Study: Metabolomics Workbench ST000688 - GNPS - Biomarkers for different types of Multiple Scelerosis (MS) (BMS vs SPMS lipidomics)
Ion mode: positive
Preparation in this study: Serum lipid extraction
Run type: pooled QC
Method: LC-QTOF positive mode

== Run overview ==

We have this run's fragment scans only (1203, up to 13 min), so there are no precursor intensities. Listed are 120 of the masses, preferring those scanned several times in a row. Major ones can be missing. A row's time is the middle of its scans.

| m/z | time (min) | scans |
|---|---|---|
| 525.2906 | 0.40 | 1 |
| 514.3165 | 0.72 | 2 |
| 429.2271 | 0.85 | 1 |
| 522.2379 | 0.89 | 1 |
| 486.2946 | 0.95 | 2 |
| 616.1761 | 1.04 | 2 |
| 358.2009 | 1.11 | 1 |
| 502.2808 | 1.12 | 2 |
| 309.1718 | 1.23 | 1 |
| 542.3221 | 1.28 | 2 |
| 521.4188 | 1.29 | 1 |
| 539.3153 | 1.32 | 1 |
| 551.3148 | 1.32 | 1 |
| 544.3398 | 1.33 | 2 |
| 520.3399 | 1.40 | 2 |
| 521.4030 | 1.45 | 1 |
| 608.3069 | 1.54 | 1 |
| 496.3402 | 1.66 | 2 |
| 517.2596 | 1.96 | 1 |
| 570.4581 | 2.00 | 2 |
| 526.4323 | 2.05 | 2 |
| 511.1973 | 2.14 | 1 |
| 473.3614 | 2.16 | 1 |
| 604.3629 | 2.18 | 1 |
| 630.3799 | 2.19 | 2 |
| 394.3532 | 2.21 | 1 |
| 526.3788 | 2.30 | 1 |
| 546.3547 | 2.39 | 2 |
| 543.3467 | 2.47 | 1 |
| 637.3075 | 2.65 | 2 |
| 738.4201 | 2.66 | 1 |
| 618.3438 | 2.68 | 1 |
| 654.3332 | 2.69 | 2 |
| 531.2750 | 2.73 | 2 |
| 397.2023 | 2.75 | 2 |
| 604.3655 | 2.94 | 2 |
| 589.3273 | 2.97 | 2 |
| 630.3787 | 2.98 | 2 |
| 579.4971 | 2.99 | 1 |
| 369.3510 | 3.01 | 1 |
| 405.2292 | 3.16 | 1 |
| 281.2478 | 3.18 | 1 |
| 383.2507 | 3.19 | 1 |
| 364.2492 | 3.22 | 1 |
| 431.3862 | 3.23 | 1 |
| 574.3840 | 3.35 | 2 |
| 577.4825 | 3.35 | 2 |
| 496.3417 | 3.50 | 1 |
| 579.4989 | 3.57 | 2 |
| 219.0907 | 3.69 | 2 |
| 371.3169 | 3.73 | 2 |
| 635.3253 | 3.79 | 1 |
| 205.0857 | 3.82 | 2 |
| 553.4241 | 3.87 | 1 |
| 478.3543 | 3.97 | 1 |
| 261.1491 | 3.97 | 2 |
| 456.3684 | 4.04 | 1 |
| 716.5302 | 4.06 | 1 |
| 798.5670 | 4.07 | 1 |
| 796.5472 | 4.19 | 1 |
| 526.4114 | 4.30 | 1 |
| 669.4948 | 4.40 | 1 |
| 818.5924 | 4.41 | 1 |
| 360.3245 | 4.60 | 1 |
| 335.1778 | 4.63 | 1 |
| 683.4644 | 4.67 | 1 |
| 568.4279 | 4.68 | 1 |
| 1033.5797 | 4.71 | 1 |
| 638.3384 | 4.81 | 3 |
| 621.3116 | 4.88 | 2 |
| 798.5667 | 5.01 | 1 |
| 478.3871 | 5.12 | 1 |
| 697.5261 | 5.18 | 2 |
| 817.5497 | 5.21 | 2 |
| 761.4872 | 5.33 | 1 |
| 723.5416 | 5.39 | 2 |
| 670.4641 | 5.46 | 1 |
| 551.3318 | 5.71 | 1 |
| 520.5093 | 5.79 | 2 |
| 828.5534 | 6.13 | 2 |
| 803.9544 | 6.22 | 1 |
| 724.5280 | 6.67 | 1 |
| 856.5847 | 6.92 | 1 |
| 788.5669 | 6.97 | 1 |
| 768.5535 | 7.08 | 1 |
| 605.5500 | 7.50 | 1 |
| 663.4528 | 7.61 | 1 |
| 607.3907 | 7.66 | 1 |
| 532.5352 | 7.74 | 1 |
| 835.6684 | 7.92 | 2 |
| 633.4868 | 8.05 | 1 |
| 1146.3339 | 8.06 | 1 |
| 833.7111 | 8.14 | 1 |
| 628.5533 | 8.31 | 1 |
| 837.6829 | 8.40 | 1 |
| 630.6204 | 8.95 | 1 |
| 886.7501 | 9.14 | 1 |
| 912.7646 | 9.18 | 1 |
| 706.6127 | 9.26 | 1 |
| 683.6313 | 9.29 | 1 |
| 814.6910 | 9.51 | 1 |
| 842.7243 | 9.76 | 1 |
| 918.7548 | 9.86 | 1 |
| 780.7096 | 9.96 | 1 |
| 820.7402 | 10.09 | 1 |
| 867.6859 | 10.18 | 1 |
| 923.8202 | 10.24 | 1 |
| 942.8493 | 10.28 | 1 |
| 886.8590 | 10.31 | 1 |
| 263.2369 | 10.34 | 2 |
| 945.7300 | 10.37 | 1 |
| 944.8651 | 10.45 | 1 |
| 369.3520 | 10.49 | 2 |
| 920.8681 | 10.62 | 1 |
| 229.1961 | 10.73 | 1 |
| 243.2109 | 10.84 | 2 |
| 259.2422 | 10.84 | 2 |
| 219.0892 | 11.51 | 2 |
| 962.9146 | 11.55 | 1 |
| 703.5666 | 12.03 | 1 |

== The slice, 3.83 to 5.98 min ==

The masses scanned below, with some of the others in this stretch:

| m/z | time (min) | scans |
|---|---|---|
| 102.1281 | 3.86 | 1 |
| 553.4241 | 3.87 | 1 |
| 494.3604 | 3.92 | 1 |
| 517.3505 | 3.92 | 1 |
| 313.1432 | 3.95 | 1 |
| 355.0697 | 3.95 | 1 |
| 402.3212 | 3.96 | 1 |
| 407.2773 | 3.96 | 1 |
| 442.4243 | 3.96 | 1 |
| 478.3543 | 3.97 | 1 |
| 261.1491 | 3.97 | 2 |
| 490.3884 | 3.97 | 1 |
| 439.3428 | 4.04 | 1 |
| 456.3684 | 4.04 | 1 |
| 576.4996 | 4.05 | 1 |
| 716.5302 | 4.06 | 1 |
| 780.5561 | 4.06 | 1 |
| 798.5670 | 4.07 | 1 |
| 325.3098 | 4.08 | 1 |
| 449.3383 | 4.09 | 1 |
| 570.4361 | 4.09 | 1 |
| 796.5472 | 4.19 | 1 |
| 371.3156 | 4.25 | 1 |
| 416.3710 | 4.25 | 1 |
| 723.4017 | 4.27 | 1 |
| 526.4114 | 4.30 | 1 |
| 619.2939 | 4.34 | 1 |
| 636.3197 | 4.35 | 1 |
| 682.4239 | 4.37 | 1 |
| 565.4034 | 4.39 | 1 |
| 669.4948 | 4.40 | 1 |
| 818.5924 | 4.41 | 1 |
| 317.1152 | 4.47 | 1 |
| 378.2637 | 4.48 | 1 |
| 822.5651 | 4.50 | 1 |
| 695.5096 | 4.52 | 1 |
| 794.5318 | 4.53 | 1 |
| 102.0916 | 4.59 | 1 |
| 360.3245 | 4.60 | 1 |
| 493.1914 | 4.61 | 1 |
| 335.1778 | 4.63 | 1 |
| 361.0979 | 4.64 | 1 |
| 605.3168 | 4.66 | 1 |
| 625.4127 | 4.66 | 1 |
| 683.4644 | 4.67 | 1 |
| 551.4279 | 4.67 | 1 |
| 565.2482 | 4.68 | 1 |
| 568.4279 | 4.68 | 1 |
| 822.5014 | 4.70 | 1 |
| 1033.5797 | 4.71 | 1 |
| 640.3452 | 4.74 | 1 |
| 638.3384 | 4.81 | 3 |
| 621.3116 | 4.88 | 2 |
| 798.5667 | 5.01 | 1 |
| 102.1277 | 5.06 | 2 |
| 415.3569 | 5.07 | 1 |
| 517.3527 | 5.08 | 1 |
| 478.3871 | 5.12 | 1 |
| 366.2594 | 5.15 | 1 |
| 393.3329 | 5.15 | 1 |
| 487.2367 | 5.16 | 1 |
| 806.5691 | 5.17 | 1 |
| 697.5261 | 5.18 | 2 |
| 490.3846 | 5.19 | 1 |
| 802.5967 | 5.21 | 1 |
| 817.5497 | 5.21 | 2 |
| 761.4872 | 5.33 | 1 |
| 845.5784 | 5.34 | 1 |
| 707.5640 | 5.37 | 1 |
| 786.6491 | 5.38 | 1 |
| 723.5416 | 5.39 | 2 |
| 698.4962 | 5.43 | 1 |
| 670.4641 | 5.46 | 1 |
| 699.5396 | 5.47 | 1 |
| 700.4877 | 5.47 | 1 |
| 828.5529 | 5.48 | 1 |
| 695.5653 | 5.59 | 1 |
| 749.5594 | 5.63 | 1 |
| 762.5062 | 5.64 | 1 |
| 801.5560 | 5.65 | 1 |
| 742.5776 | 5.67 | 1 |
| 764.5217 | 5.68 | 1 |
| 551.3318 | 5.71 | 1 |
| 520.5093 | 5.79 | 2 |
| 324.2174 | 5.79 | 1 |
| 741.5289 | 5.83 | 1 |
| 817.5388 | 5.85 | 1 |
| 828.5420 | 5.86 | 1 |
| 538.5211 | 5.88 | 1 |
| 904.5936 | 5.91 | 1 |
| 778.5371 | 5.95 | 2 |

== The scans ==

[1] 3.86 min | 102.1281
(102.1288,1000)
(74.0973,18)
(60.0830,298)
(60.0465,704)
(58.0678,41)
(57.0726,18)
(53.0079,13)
Tentative composition C6H16N+.

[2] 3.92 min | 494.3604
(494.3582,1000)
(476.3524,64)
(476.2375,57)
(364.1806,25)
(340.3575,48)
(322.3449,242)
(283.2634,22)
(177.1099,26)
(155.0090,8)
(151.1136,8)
Likely the lipid LPE O-20:1 (C25H52NO6P, [M+H]+). Confidence 0.87.
Annotated peaks:
  494.3582 = C25H53NO6P+ (precursor)
  476.3524 = C25H51NO5P+ (H2O lost)
  340.3575 = C22H46NO+
  322.3449 = C22H44N+
  283.2634 = C18H35O2+

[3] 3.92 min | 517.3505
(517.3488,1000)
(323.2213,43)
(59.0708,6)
Ion C29H50NaO6+, likely [M+Na]+ of C29H50O6; structure open. Another ion of the same compound would help confirm this. Confidence 0.82.

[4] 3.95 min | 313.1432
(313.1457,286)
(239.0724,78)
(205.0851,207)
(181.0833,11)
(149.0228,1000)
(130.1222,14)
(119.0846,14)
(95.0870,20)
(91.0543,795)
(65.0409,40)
Tentatively Benzyl butyl phthalate, CCCCOC(=O)c1ccccc1C(=O)OCc1ccccc1 or a related isomer (C19H20O4, [M+H]+). Confidence 0.58. Class: Benzene and substituted derivatives.
Annotated peaks:
  313.1457 = C19H21O4+ (precursor)
  205.0851 = C12H13O3+
  149.0228 = C8H5O3+
  91.0543 = C7H7+

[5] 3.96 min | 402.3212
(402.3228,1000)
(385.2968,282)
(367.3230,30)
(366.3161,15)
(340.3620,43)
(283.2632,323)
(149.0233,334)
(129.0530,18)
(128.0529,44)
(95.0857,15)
Tentative composition C22H44NO5+. Another ion of the same compound would help confirm this. Confidence 0.67.
Annotated peaks:
  402.3228 = C22H44NO5+ (precursor)
  385.2968 = C22H41O5+ (NH3 lost)
  283.2632 = C18H35O2+
  95.0857 = C7H11+

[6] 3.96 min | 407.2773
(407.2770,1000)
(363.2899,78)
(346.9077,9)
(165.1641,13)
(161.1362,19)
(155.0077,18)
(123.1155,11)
Tentative composition C22H40NaO5+. A better scan would help confirm this.

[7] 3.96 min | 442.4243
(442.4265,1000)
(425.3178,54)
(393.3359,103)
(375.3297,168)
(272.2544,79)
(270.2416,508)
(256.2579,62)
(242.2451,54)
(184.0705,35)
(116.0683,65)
Tentative composition C27H56NO3+. A better scan would help confirm this.

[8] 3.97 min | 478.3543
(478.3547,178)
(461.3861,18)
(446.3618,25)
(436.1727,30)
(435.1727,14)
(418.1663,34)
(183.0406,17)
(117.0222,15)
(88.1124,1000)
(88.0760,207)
Tentative composition C26H49NNaO5+. Another ion of the same compound would help confirm this. Confidence 0.53.
Annotated peaks:
  478.3547 = C26H49NNaO5+ (precursor)
  88.1124 = C5H14N+
  88.0760 = C4H10NO+

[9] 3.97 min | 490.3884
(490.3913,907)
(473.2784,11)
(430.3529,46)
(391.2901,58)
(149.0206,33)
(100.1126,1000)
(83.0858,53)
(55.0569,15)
Ion C30H52NO4+, likely [M+H]+ of C30H51NO4; structure open. Confidence 0.87.
Annotated peaks:
  490.3913 = C30H52NO4+ (precursor)
  100.1126 = C6H14N+
  83.0858 = C6H11+

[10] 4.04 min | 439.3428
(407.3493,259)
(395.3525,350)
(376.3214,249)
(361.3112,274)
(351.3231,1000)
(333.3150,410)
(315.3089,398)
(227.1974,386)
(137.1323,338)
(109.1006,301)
Neutral losses: CO2 to 395.3525. Small ions: 137.1323 C10H17+.

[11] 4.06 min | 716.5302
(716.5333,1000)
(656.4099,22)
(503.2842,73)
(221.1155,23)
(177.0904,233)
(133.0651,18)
Tentative formulas, best first: C39H74NO10+, score 0.26.

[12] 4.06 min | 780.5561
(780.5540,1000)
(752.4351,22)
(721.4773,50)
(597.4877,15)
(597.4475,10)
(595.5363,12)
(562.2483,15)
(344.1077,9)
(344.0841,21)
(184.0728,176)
Ion C44H79NO8P+, likely [M+H]+ of C44H78NO8P; structure open. Confidence 0.81. Class: Glycerophospholipids.
Annotated peaks:
  780.5540 = C44H79NO8P+ (precursor)
  721.4773 = C41H70O8P+ (C3H9N lost)
  184.0728 = C5H15NO4P+

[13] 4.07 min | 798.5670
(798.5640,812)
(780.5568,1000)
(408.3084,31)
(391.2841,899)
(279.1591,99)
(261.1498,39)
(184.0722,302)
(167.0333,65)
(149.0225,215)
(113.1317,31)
Ion C44H81NO9P+, likely [M+H]+ of C44H80NO9P; structure open. Confidence 0.84. Class: Glycerophospholipids. A better scan would help confirm this.
Annotated peaks:
  798.5640 = C44H81NO9P+ (precursor)
  780.5568 = C44H79NO8P+ (H2O lost)
  391.2841 = C24H39O4+
  279.1591 = C16H23O4+
  184.0722 = C5H15NO4P+
  167.0333 = C8H7O4+
  149.0225 = C8H5O3+

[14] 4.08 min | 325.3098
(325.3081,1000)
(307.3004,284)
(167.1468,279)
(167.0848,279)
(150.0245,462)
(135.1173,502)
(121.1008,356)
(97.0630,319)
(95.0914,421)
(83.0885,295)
Ion C21H41O2+, likely [M+H]+ of C21H40O2; structure open.

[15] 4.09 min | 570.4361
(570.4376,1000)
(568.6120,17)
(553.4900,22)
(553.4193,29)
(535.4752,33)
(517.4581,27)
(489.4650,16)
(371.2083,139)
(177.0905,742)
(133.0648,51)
Tentative formulas, best first: C32H60NO7+, score 0.50.

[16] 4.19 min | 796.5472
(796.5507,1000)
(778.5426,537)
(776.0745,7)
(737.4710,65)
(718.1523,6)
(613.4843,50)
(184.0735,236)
Tentative composition C44H79NO9P+. Confidence 0.58.
Annotated peaks:
  796.5507 = C44H79NO9P+ (precursor)
  778.5426 = C44H77NO8P+ (H2O lost)
  737.4710 = C41H70O9P+ (C3H9N lost)
  184.0735 = C5H15NO4P+

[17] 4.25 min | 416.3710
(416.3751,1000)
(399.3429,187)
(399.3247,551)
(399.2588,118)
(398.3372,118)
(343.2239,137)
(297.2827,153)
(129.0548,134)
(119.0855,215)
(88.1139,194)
Tentative composition C24H50NO4+. A better scan would help confirm this.

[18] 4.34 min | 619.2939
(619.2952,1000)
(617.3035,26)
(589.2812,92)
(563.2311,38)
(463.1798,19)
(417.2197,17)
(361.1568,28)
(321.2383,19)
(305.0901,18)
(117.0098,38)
Neutral losses: CH2O to 589.2812, C4H8 to 563.2311.

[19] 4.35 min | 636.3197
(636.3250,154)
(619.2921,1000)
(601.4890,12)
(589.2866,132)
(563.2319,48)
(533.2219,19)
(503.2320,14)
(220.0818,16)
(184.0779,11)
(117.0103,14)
Neutral losses: NH3 to 619.2921. Tentative formulas, best first: C33H50NO9S+, score 0.45.

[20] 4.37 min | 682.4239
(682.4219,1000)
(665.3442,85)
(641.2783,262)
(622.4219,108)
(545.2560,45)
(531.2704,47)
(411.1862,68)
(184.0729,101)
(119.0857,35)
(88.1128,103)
Small ions: 119.0857 C9H11+, 88.1128 C5H14N+.

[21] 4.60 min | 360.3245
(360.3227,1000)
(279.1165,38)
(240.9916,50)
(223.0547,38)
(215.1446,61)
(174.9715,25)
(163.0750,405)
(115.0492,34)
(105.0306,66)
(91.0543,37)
Tentative composition C22H43NNaO+. Another ion of the same compound would help confirm this.

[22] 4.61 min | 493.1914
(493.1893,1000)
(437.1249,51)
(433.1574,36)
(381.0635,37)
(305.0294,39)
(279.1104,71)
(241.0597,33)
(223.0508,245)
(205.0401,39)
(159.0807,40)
Tentatively CC(C)(C)c1ccccc1OP1OCC2(CO1)COP(Oc1ccccc1C(C)(C)C)OC2 or a related isomer (C25H34O6P2, [M+H]+). Confidence 0.51.
Annotated peaks:
  493.1893 = C25H35O6P2+ (precursor)
  437.1249 = C21H27O6P2+ (C4H8 lost)
  381.0635 = C17H19O6P2+
  279.1104 = C8H25O6P2+
  159.0807 = C11H11O+
Ranked candidates for C25H34O6P2 [M+H]+:
  CC(C)(C)c1ccccc1OP1OCC2(CO1)COP(Oc1ccccc1C(C)(C)C)OC2, p=28%
  CC(C)(C)c1ccc(OP2OCC3(COP(Oc4ccccc4)OC3)CO2)c(C(C)(C)C)c1 (in silico), p=9%
  none of these, p=63%

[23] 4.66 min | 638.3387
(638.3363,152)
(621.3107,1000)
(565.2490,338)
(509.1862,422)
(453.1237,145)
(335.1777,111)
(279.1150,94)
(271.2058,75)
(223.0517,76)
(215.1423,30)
Tentative composition C33H54NO7P2+. Confidence 0.59.
Annotated peaks:
  638.3363 = C33H54NO7P2+ (precursor)
  621.3107 = C33H51O7P2+ (NH3 lost)
  565.2490 = C29H43O7P2+ (C4H11N lost)
  509.1862 = C25H35O7P2+
  453.1237 = C21H27O7P2+
  271.2058 = C19H27O+
  223.0517 = C11H12O3P+
Ranked candidates for C33H50O7P2 [M+NH4]+:
  CC(C)(C)c1ccc(OP2OCC3(CO2)COP(=O)(Oc2ccc(C(C)(C)C)cc2C(C)(C)C)OC3)c(C(C)(C)C)c1, p=39%
  none of these, p=61%

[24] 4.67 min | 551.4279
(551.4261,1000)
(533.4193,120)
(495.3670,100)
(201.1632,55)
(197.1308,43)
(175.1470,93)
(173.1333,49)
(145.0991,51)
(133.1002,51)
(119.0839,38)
Tentative composition C40H55O+. A better scan would help confirm this.

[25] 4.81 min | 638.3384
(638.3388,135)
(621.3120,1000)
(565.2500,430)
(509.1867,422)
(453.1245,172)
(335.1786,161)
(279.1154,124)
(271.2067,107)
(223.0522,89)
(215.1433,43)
Tentative composition C33H54NO7P2+. Confidence 0.59.
Annotated peaks:
  638.3388 = C33H54NO7P2+ (precursor)
  621.3120 = C33H51O7P2+ (NH3 lost)
  565.2500 = C29H43O7P2+ (C4H11N lost)
  509.1867 = C25H35O7P2+
  453.1245 = C21H27O7P2+
  271.2067 = C19H27O+
  223.0522 = C11H12O3P+
  215.1433 = C15H19O+
Ranked candidates for C33H50O7P2 [M+NH4]+:
  CC(C)(C)c1ccc(OP2OCC3(CO2)COP(=O)(Oc2ccc(C(C)(C)C)cc2C(C)(C)C)OC3)c(C(C)(C)C)c1, p=39%
  none of these, p=61%

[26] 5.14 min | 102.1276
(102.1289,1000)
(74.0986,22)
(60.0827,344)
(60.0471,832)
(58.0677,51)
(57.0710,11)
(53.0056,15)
Tentative composition C6H16N+.

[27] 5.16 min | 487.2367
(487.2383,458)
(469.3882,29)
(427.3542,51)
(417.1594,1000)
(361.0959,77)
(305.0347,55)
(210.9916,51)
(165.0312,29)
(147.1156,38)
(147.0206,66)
Ion C24H41O6P2+, likely [M+H]+ of C24H40O6P2; structure open. Confidence 0.77.
Annotated peaks:
  487.2383 = C24H41O6P2+ (precursor)
  417.1594 = C19H31O6P2+ (C5H10 lost)
  361.0959 = C15H23O6P2+
  305.0347 = C11H15O6P2+
  210.9916 = C5H9O5P2+
  147.0206 = C5H8O3P+
Ranked candidates for C24H40O6P2 [M+H]+:
  CC(C)(C)COP1OCC2(CO1)COP(Oc1ccc(C(C)(C)C)cc1C(C)(C)C)OC2 (in silico), p=20%
  none of these, p=80%

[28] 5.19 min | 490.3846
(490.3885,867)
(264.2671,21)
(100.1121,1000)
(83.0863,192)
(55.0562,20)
Tentative composition C30H52NO4+. Confidence 0.87.
Annotated peaks:
  490.3885 = C30H52NO4+ (precursor)
  100.1121 = C6H14N+
  83.0863 = C6H11+

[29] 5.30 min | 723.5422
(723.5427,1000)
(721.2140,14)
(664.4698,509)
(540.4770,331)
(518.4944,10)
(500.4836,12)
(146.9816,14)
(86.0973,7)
Tentatively the lipid SM 34:2;O2 (C39H77N2O6P, [M+Na]+). Confidence 0.55.
Annotated peaks:
  723.5427 = C39H77N2NaO6P+ (precursor)
  664.4698 = C36H68NNaO6P+ (C3H9N lost)

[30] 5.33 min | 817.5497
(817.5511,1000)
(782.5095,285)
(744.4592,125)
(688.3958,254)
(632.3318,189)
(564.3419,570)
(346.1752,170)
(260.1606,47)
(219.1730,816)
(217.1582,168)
Ion C48H73N4O7+, likely [M+NH4]+ of C48H69N3O7; structure open. Confidence 0.74. Class: Benzene and substituted derivatives.
Annotated peaks:
  817.5511 = C48H73N4O7+ (precursor)
  782.5095 = C48H68N3O6+ (H2O + NH3 lost)
  744.4592 = C44H62N3O7+ (C4H11N lost)
  688.3958 = C40H54N3O7+
  632.3318 = C36H46N3O7+
  564.3419 = C33H46N3O5+
  346.1752 = C18H24N3O4+
  260.1606 = C11H22N3O4+
  217.1582 = C15H21O+
Ranked candidates for C48H69N3O7 [M+NH4]+:
  CC(C)(C)c1cc(Cn2c(=O)n(Cc3cc(C(C)(C)C)c(O)c(C(C)(C)C)c3)c(=O)n(C(O)c3cc(C(C)(C)C)c(O)c(C(C)(C)C)c3)c2=O)cc(C(C)(C)C)c1O (in silico), p=12%
  CC(C)(C)c1cc(Cn2c(=O)n(Cc3cc(C(C)(C)C)c(O)c(C(C)(C)C)c3)c(=O)n(Cc3cc(C(C)(C)C)c(O)c(C(C)(C)CO)c3)c2=O)cc(C(C)(C)C)c1O (in silico), p=4%
  none of these, p=84%

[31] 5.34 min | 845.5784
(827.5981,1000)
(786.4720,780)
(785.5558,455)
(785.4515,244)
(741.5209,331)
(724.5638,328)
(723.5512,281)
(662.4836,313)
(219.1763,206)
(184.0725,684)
Tentative composition C48H82N2O8P+. Another ion of the same compound would help confirm this.

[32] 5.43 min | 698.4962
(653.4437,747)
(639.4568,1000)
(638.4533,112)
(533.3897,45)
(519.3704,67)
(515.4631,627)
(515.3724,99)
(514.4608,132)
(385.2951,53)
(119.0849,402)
Tentative formulas, best first: C42H68NO7+, score 0.11.

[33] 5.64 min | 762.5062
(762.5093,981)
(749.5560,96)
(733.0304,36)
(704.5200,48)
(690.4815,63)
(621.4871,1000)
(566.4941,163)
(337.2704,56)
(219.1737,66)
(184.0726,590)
Tentative composition C43H73NO8P+. A better scan would help confirm this. Confidence 0.70.
Annotated peaks:
  762.5093 = C43H73NO8P+ (precursor)
  690.4815 = C40H69NO6P+ (C3H4O2 lost)
  621.4871 = C41H65O4+
  219.1737 = C15H23O+
  184.0726 = C5H15NO4P+

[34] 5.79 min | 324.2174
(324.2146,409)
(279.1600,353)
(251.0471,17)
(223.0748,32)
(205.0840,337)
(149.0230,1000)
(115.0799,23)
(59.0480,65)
Neutral losses: C2H7N to 279.1600. Small ions: 59.0480 C3H7O+.

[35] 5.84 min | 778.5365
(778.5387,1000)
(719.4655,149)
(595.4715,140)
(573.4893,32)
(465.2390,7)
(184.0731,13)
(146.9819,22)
Tentative composition C42H78NNaO8P+. Confidence 0.51.
Annotated peaks:
  778.5387 = C42H78NNaO8P+ (precursor)
  719.4655 = C39H69NaO8P+ (C3H9N lost)
  465.2390 = C23H39NaO6P+
  146.9819 = C2H5NaO4P+

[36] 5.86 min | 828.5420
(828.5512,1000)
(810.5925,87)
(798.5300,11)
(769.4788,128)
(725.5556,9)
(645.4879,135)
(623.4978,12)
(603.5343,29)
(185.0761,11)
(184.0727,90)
Tentatively the lipid PC 38:7 (C46H78NO8P, [M+Na]+). The selected precursor is its M+2 isotope peak. Confidence 0.59.

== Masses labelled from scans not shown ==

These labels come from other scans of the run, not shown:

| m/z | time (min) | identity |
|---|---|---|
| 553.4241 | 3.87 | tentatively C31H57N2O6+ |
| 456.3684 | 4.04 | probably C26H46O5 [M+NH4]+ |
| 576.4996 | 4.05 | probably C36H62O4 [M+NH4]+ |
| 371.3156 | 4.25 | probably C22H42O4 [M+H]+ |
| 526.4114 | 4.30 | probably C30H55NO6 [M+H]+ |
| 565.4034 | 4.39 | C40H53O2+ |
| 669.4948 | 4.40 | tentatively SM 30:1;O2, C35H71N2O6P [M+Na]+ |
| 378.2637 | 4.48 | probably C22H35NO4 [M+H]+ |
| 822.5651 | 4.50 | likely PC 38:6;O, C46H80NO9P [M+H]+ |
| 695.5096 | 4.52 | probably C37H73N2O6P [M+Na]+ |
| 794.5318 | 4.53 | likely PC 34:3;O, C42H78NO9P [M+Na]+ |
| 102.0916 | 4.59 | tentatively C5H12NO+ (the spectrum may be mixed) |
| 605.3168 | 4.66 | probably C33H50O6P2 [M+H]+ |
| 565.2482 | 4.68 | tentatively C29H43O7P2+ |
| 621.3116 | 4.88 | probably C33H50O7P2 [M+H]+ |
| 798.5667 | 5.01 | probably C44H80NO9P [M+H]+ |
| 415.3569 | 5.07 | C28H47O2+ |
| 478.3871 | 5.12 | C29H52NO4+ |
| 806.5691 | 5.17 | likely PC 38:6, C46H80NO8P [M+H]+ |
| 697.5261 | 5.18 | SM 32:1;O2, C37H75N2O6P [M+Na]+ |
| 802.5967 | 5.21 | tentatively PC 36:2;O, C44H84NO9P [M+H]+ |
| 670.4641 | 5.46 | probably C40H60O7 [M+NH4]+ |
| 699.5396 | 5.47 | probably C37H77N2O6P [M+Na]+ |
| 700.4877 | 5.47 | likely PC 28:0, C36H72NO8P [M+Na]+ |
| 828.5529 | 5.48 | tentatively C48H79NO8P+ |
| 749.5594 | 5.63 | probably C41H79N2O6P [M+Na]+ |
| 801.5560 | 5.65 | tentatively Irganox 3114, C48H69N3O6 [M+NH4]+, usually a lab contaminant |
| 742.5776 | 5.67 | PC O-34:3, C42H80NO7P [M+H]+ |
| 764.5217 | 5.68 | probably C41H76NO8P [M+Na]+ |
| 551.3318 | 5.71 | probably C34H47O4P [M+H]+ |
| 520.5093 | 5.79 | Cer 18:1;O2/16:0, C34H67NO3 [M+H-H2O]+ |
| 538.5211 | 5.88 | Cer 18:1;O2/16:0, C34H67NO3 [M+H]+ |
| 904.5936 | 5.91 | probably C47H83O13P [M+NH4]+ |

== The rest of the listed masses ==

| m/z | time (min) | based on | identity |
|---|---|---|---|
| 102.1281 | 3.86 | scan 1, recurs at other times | tentatively C6H16N+ (perhaps background, or a peak's tail) |
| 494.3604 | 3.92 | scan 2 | likely LPE O-20:1, C25H52NO6P [M+H]+ |
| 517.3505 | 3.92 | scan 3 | probably C29H50O6 [M+Na]+ |
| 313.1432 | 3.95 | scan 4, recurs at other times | tentatively Benzyl butyl phthalate or an isomer, C19H20O4 [M+H]+, usually a lab contaminant (perhaps background, or a peak's tail) |
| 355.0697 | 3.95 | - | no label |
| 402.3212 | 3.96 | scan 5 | tentatively C22H44NO5+ |
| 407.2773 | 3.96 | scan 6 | tentatively C22H40NaO5+ |
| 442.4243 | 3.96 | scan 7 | tentatively C27H56NO3+ |
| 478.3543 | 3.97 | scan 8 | tentatively C26H49NNaO5+ |
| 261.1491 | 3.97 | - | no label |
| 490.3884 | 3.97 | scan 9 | probably C30H51NO4 [M+H]+ |
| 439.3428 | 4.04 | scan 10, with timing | probably [M+H]+ of the molecule that gives 456.3684 (C26H46O5) |
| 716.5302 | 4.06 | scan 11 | no label |
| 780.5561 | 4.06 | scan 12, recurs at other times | probably C44H78NO8P [M+H]+ (perhaps background, or a peak's tail) |
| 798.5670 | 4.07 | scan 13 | probably C44H80NO9P [M+H]+ |
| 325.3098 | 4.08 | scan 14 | probably C21H40O2 [M+H]+ |
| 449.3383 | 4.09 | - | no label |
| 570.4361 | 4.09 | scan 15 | no label |
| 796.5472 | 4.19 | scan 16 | tentatively C44H79NO9P+ |
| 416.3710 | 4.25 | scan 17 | tentatively C24H50NO4+ |
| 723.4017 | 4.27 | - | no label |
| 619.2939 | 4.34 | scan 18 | no label |
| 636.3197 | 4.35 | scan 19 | no label |
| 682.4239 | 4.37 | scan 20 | no label |
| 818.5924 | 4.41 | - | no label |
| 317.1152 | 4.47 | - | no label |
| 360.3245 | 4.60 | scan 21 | tentatively C22H43NNaO+ |
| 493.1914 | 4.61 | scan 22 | tentatively CC(C)(C)c1ccccc1OP1OCC2(CO1)COP(Oc1ccccc1C(C)(C)C)OC2 or an isomer, C25H34O6P2 [M+H]+, usually a lab contaminant |
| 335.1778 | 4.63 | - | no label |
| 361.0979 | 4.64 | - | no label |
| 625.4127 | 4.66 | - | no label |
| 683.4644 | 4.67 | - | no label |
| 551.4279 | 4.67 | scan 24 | tentatively C40H55O+ |
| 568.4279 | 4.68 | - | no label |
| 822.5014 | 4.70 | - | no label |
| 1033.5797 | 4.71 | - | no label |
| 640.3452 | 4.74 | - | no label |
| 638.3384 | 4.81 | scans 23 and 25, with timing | probably [M+NH4]+ of the molecule that gives 621.3116 (C33H50O7P2) |
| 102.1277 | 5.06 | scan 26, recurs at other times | tentatively C6H16N+ (perhaps background, or a peak's tail) |
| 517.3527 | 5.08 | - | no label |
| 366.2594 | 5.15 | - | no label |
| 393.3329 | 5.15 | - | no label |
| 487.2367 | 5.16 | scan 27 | probably C24H40O6P2 [M+H]+ |
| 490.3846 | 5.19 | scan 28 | tentatively C30H52NO4+ |
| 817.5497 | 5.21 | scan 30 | probably C48H69N3O7 [M+NH4]+ |
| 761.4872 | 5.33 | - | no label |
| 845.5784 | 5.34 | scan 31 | tentatively C48H82N2O8P+ |
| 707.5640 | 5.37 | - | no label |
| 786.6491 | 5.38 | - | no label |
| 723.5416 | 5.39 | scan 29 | tentatively SM 34:2;O2, C39H77N2O6P [M+Na]+ |
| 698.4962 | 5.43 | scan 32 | no label |
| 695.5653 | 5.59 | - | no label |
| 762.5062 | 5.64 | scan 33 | tentatively C43H73NO8P+ |
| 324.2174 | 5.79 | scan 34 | no label |
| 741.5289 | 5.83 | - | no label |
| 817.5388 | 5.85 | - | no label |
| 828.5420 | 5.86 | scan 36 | perhaps an isotope peak of C46H78NNaO8P+ |
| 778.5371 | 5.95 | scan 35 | tentatively C42H78NNaO8P+ |

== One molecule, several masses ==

- At 4.04 min, 2 masses probably come from one molecule, C26H46O5: 456.3684 [M+NH4]+ and 439.3428 [M+H]+.
- At 4.88 min, 2 masses probably come from one molecule, C33H50O7P2: 621.3116 [M+H]+ and 638.3384 [M+NH4]+.